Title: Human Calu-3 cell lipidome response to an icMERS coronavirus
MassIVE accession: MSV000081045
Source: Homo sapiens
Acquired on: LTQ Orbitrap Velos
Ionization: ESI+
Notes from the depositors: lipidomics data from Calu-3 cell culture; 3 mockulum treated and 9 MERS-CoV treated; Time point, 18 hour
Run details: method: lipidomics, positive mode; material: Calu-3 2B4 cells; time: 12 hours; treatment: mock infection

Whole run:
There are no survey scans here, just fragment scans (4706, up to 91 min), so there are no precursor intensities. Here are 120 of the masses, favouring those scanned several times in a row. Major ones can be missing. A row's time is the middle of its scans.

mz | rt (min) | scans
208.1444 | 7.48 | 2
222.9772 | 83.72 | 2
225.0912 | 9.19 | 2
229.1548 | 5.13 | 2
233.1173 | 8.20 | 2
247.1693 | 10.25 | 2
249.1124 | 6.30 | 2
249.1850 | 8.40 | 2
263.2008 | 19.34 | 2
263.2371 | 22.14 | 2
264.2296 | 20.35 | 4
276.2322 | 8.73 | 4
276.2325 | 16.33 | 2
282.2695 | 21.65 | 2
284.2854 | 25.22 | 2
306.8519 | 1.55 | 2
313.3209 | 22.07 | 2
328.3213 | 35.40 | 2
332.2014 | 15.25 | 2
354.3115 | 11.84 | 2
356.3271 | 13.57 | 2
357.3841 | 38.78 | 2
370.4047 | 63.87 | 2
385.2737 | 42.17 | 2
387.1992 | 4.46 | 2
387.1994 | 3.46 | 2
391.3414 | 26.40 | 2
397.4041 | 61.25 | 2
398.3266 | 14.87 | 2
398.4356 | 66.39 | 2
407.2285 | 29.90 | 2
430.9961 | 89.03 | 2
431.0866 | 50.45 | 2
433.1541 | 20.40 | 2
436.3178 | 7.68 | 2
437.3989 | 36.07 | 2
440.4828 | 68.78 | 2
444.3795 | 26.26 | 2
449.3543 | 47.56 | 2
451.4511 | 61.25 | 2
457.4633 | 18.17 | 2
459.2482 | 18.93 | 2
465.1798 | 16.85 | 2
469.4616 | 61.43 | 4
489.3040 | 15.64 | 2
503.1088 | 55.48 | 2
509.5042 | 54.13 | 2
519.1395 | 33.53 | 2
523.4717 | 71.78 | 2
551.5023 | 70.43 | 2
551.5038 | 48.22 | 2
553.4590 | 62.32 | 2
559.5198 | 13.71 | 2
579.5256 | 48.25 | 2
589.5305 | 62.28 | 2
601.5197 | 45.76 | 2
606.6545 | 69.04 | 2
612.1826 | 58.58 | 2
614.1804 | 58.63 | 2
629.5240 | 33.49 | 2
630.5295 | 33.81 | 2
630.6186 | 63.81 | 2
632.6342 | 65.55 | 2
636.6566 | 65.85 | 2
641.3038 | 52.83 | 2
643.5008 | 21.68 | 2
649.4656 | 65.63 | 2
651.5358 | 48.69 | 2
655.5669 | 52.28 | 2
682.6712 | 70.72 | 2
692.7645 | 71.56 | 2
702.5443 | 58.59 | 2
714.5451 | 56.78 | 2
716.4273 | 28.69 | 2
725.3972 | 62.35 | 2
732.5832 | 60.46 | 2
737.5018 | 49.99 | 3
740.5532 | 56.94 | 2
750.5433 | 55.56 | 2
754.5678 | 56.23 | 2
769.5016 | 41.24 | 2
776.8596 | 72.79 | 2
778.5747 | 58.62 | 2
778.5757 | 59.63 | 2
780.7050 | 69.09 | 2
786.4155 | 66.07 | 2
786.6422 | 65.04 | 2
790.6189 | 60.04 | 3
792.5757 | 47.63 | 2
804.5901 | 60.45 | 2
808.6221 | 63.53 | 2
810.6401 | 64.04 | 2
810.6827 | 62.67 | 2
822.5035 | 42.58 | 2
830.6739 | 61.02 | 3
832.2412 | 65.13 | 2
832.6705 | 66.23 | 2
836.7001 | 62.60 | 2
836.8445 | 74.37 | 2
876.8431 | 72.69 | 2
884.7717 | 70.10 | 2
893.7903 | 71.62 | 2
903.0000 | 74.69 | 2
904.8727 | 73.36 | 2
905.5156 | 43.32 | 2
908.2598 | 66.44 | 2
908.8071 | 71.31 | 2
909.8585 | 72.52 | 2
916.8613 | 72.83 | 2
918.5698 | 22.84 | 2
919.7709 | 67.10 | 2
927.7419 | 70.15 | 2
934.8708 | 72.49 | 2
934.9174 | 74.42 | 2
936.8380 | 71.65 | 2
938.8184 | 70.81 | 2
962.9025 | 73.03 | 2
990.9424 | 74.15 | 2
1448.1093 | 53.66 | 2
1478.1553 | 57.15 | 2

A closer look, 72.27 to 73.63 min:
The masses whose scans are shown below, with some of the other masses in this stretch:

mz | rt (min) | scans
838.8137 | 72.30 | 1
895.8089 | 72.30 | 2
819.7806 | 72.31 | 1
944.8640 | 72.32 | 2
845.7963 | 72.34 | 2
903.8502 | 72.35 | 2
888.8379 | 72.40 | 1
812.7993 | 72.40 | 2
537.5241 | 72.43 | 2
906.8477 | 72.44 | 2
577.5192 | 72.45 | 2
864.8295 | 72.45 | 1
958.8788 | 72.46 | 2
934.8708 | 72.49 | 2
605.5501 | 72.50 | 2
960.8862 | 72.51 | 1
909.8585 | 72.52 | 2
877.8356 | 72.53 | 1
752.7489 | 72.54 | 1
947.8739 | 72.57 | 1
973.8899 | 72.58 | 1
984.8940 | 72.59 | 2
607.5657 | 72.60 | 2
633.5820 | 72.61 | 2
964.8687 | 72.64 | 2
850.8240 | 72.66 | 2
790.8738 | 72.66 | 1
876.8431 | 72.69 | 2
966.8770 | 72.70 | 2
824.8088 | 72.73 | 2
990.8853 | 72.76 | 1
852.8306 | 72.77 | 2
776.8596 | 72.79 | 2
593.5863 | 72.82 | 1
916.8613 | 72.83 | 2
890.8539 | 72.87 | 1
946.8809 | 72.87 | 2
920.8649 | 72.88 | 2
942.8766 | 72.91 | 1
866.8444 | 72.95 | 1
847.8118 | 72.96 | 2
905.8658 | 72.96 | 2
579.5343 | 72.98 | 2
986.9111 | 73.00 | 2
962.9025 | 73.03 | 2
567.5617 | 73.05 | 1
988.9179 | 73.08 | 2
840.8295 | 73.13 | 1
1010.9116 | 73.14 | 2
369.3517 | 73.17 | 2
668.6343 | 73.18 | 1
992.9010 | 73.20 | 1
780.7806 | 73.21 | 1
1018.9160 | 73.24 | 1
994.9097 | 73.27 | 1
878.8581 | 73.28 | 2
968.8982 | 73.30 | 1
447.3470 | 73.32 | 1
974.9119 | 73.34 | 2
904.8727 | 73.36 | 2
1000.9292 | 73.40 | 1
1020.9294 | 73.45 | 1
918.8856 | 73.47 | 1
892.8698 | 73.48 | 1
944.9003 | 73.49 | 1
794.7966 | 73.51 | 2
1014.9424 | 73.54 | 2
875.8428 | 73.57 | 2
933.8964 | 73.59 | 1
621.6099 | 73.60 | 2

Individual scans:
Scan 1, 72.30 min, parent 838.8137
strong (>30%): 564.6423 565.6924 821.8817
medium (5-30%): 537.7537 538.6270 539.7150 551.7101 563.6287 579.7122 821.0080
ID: Ion formula probably C53H106NO5+. What was isolated is the M+2 isotope of that ion.

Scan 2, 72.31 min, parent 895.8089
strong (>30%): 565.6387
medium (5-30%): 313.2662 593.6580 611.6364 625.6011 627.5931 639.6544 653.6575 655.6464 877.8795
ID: The ion is C59H107O5+. This scan alone may not settle the call. Some main peaks are unassigned, so the spectrum may be mixed.

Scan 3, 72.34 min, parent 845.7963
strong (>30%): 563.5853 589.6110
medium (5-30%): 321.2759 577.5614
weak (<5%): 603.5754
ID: Ion formula probably C55H105O5+. This scan alone may not settle the call.

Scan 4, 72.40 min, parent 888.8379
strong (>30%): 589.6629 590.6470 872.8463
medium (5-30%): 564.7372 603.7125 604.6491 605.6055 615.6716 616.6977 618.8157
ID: Ion formula probably C57H110NO5+.

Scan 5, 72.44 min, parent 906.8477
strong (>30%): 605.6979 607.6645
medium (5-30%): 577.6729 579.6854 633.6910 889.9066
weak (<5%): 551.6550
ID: Ion formula probably C57H112NO6+. (p = 0.79).
Peak assignments:
- 605.6979 C43H89+
- 633.6910 C44H89O+

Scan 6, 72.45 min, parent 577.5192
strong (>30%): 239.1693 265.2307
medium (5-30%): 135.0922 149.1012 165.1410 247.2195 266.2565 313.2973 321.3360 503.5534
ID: The ion is C37H69O4+. This scan alone may not settle the call.

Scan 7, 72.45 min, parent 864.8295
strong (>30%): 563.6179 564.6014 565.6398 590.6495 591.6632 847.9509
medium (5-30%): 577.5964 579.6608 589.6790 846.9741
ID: Ion formula probably C55H108NO5+. What was isolated is the M+2 isotope of that ion.

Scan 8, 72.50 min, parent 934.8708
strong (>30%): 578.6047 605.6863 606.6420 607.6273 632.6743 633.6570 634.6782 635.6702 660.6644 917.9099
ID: Ion formula probably C59H114NO6+. What was isolated is the M+2 isotope of that ion.

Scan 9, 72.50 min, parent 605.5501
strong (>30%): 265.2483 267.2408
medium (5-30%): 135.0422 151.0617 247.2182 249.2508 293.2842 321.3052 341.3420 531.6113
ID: Ion formula probably C39H73O4+.

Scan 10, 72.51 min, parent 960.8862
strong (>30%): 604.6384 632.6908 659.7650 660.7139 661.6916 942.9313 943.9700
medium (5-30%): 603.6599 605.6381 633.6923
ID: Ion formula probably C61H116NO6+. What was isolated is the M+2 isotope of that ion.

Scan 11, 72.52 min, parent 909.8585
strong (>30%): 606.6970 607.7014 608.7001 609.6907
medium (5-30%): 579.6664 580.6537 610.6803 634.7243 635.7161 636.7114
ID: Ion formula probably C56H113N2O6+. This ion alone may not settle the call.

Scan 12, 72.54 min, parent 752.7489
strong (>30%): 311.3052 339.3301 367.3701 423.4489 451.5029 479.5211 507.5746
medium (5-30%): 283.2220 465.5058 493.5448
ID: Ion formula probably C48H98NO4+. This scan alone may not settle the call. Some main peaks are unassigned, so the spectrum may be mixed.

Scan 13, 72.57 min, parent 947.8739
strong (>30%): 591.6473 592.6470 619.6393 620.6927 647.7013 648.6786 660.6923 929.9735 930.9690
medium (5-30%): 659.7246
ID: Ion formula probably C59H115N2O6+. This ion alone may not settle the call.

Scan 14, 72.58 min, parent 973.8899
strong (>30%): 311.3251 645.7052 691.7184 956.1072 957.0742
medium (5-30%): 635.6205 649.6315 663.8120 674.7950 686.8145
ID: Ion formula probably C61H117N2O6+. This ion alone may not settle the call.

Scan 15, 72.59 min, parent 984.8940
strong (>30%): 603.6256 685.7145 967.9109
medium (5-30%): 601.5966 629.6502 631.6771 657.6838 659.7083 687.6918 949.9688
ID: Ion formula probably C63H118NO6+.

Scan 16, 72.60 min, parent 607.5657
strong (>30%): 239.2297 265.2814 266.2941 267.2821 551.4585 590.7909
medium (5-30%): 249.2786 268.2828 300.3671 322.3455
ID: The ion is C39H75O4+. This scan alone may not settle the call.

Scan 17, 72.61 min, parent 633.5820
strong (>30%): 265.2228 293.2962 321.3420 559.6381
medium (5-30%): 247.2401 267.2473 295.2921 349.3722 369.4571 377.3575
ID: Ion formula probably C41H77O4+. This scan alone may not settle the call.

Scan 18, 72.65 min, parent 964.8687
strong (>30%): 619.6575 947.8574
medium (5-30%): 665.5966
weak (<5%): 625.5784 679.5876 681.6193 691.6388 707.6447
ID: Ion formula probably C63H114NO5+. This scan alone may not settle the call.

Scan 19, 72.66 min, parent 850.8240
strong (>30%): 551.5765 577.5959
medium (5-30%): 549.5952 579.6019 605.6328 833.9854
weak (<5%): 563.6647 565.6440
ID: Ion formula probably C54H108NO5+. This scan alone may not settle the call.

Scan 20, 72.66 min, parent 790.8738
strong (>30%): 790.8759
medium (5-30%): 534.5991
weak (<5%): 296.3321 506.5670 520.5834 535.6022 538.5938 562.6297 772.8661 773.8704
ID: Tentatively N,N-dioctadecyloctadecan-1-amine oxide, CCCCCCCCCCCCCCCCCC[N+]([O-])(CCCCCCCCCCCCCCCCCC)CCCCCCCCCCCCCCCCCC or a related isomer (C54H111NO, [M+H]+). (p = 0.60).
Peak assignments:
- 296.3321 C20H42N+
- 506.5670 C35H72N+
- 520.5834 C36H74N+
- 534.5991 C37H76N+
- 538.5938 C36H76NO+
- 562.6297 C39H80N+
- 772.8661 C54H110N+ (loss of H2O)
- 790.8759 precursor

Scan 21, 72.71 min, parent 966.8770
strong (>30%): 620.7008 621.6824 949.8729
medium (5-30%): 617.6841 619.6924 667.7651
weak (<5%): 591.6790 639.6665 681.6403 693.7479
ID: Ion formula probably C63H114NO5+. What was isolated is the M+2 isotope of that ion.

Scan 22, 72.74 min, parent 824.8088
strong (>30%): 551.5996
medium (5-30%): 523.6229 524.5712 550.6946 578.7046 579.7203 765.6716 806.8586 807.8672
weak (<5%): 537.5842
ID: Ion formula probably C52H106NO5+. This scan alone may not settle the call. (p = 0.72)

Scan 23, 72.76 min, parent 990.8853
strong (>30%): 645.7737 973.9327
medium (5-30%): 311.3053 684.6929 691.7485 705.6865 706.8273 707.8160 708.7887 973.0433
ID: Ion formula probably C65H116NO5+. This scan alone may not settle the call.

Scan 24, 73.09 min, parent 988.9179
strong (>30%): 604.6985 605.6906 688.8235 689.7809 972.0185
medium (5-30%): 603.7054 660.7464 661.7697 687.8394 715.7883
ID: Ion formula probably C63H120NO6+. What was isolated is the M+2 isotope of that ion.

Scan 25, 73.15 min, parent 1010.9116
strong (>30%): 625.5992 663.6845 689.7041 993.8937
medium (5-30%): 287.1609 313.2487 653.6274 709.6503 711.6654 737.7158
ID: The ion is C65H120NO6+. (p = 1.00).
Peak assignments:
- 709.6503 C48H85O3+
- 711.6654 C48H87O3+
- 737.7158 C51H93O2+

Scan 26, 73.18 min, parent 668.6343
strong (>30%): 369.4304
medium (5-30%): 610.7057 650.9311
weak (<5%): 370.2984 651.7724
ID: Ion formula probably C45H82NO2+. This scan alone may not settle the call.

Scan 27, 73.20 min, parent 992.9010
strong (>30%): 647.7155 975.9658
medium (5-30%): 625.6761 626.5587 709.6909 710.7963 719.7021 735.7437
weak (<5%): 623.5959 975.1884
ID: Ion formula probably C65H118NO5+.

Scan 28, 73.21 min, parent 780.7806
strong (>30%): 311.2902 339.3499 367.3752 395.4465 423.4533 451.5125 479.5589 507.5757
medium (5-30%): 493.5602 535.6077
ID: Tentatively the lipid Cer 50:0;O3 (C50H101NO4, [M+H]+).

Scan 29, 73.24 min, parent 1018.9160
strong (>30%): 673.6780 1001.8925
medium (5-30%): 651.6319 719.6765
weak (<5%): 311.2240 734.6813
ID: Ion formula probably C67H120NO5+. This scan alone may not settle the call.

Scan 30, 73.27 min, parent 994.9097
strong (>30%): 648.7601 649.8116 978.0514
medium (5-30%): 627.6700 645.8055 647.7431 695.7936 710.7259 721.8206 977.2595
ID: Ion formula probably C65H118NO5+. What was isolated is the M+2 isotope of that ion.

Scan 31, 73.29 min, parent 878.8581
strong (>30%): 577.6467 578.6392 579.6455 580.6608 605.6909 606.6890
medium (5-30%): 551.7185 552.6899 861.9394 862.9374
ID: Ion formula probably C56H112NO5+. This scan alone may not settle the call.

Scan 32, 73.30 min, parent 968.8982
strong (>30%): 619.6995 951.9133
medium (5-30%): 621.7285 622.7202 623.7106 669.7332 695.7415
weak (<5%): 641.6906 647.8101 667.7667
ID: Ion formula probably C63H118NO5+. This scan alone may not settle the call.

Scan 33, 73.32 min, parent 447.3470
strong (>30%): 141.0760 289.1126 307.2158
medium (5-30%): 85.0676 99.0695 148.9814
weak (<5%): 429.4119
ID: Ion formula probably C28H47O4+. This scan alone may not settle the call. Some main peaks are unassigned, so the spectrum may be mixed.

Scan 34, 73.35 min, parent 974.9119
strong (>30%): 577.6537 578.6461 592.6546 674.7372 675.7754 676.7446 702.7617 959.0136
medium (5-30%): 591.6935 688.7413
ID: Ion formula probably C62H120NO6+. (p = 0.80). Class: Glycerolipids.
Peak assignments:
- 675.7754 C48H99+

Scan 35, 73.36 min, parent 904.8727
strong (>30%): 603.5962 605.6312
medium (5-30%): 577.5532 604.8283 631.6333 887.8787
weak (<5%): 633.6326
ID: Ion formula probably C58H114NO5+. This scan alone may not settle the call.

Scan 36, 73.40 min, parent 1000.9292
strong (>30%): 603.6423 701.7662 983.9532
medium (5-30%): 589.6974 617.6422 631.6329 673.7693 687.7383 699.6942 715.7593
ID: Ion formula probably C64H122NO6+. This scan alone may not settle the call.

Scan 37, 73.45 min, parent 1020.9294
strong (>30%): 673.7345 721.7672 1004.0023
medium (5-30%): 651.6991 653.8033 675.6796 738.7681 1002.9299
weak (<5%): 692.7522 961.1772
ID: Ion formula probably C67H122NO5+. This scan alone may not settle the call.

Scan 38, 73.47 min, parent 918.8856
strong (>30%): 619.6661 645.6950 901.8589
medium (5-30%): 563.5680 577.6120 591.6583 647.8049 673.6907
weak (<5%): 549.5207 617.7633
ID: Ion formula probably C59H116NO5+. This scan alone may not settle the call.

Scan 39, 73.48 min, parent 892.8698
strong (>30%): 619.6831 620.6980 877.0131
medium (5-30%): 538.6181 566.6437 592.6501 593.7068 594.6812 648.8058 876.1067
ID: Ion formula probably C57H114NO5+. This scan alone may not settle the call.

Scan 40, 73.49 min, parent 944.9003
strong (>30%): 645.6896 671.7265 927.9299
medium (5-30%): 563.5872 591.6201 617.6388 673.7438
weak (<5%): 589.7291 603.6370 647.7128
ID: Ion formula probably C61H118NO5+. This scan alone may not settle the call.

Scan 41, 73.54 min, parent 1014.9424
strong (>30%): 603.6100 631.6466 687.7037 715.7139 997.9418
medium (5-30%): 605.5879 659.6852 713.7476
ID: Ion formula probably C65H124NO6+.

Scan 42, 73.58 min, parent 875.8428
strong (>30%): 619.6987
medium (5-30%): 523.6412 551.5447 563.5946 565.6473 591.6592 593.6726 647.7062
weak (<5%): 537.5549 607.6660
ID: The ion is C57H111O5+. This scan alone may not settle the call.

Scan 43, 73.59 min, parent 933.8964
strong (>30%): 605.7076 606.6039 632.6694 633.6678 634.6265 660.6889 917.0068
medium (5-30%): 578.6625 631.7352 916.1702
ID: Tentatively the lipid Cer 59:3;O4 (C59H113NO5, [M+NH4]+). (p = 0.56).
Peak assignments:
- 578.6625 C40H84N+
- 632.6694 C43H86NO+
- 633.6678 C42H85N2O+

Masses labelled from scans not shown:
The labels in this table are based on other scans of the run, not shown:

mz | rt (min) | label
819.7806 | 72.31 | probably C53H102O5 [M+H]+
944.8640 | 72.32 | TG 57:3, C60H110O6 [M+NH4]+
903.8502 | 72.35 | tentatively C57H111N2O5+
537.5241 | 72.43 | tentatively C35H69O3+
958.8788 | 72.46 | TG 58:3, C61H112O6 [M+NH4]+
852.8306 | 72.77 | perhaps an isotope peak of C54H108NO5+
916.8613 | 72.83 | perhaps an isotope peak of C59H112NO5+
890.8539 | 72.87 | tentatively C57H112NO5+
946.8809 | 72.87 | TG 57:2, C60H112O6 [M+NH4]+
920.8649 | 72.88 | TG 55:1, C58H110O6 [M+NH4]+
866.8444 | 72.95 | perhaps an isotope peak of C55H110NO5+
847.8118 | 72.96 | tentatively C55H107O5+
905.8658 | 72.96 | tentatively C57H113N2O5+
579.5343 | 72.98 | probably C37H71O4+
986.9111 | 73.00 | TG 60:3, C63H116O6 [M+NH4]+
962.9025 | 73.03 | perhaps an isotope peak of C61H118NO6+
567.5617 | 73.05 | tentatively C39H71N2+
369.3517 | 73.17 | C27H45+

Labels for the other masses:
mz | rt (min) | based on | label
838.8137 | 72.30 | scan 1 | perhaps an isotope peak of C53H106NO5+
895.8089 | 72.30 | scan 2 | probably C59H107O5+ (the spectrum may be mixed)
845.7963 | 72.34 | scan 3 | tentatively C55H105O5+
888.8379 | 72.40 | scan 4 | tentatively C57H110NO5+
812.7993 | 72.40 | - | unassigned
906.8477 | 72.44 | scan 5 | tentatively C57H112NO6+
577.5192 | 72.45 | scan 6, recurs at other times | probably C37H69O4+ (perhaps background, or a peak's tail)
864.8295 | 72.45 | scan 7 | perhaps an isotope peak of C55H108NO5+
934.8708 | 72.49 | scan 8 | perhaps an isotope peak of C59H114NO6+
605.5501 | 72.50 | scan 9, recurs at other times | tentatively C39H73O4+ (perhaps background, or a peak's tail)
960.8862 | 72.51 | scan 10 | perhaps an isotope peak of C61H116NO6+
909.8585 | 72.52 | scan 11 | tentatively C56H113N2O6+
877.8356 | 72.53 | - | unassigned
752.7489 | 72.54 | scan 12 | tentatively C48H98NO4+ (the spectrum may be mixed)
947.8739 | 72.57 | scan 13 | tentatively C59H115N2O6+
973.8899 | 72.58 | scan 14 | tentatively C61H117N2O6+
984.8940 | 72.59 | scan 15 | tentatively C63H118NO6+
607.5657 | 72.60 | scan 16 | probably C39H75O4+
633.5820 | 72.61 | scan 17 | tentatively C41H77O4+
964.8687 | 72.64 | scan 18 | tentatively C63H114NO5+
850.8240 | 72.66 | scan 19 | tentatively C54H108NO5+
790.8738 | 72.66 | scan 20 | tentatively N,N-dioctadecyloctadecan-1-amine oxide or an isomer, C54H111NO [M+H]+, usually a lab contaminant
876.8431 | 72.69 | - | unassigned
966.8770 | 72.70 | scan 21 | perhaps an isotope peak of C63H114NO5+
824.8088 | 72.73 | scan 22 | tentatively C52H106NO5+
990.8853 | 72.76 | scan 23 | tentatively C65H116NO5+
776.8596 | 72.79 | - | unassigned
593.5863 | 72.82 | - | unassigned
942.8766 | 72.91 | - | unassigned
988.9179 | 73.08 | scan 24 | perhaps an isotope peak of C63H120NO6+
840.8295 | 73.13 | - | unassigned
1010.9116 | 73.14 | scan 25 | C65H120NO6+
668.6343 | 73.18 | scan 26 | tentatively C45H82NO2+
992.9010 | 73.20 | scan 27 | tentatively C65H118NO5+
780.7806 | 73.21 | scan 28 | tentatively Cer 50:0;O3, C50H101NO4 [M+H]+
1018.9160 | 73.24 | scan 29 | tentatively C67H120NO5+
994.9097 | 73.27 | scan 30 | perhaps an isotope peak of C65H118NO5+
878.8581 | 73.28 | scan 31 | tentatively C56H112NO5+
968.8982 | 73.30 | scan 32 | tentatively C63H118NO5+
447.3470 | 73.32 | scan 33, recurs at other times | tentatively C28H47O4+ (the spectrum may be mixed) (perhaps background, or a peak's tail)
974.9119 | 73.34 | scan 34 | tentatively C62H120NO6+
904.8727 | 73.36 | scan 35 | tentatively C58H114NO5+
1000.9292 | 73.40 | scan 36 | tentatively C64H122NO6+
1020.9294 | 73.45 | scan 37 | tentatively C67H122NO5+
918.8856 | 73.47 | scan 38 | tentatively C59H116NO5+
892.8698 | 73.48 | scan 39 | tentatively C57H114NO5+
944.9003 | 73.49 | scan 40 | tentatively C61H118NO5+
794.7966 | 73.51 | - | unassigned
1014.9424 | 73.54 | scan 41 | tentatively C65H124NO6+
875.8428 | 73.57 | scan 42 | probably C57H111O5+
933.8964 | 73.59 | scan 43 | tentatively Cer 59:3;O4, C59H113NO5 [M+NH4]+
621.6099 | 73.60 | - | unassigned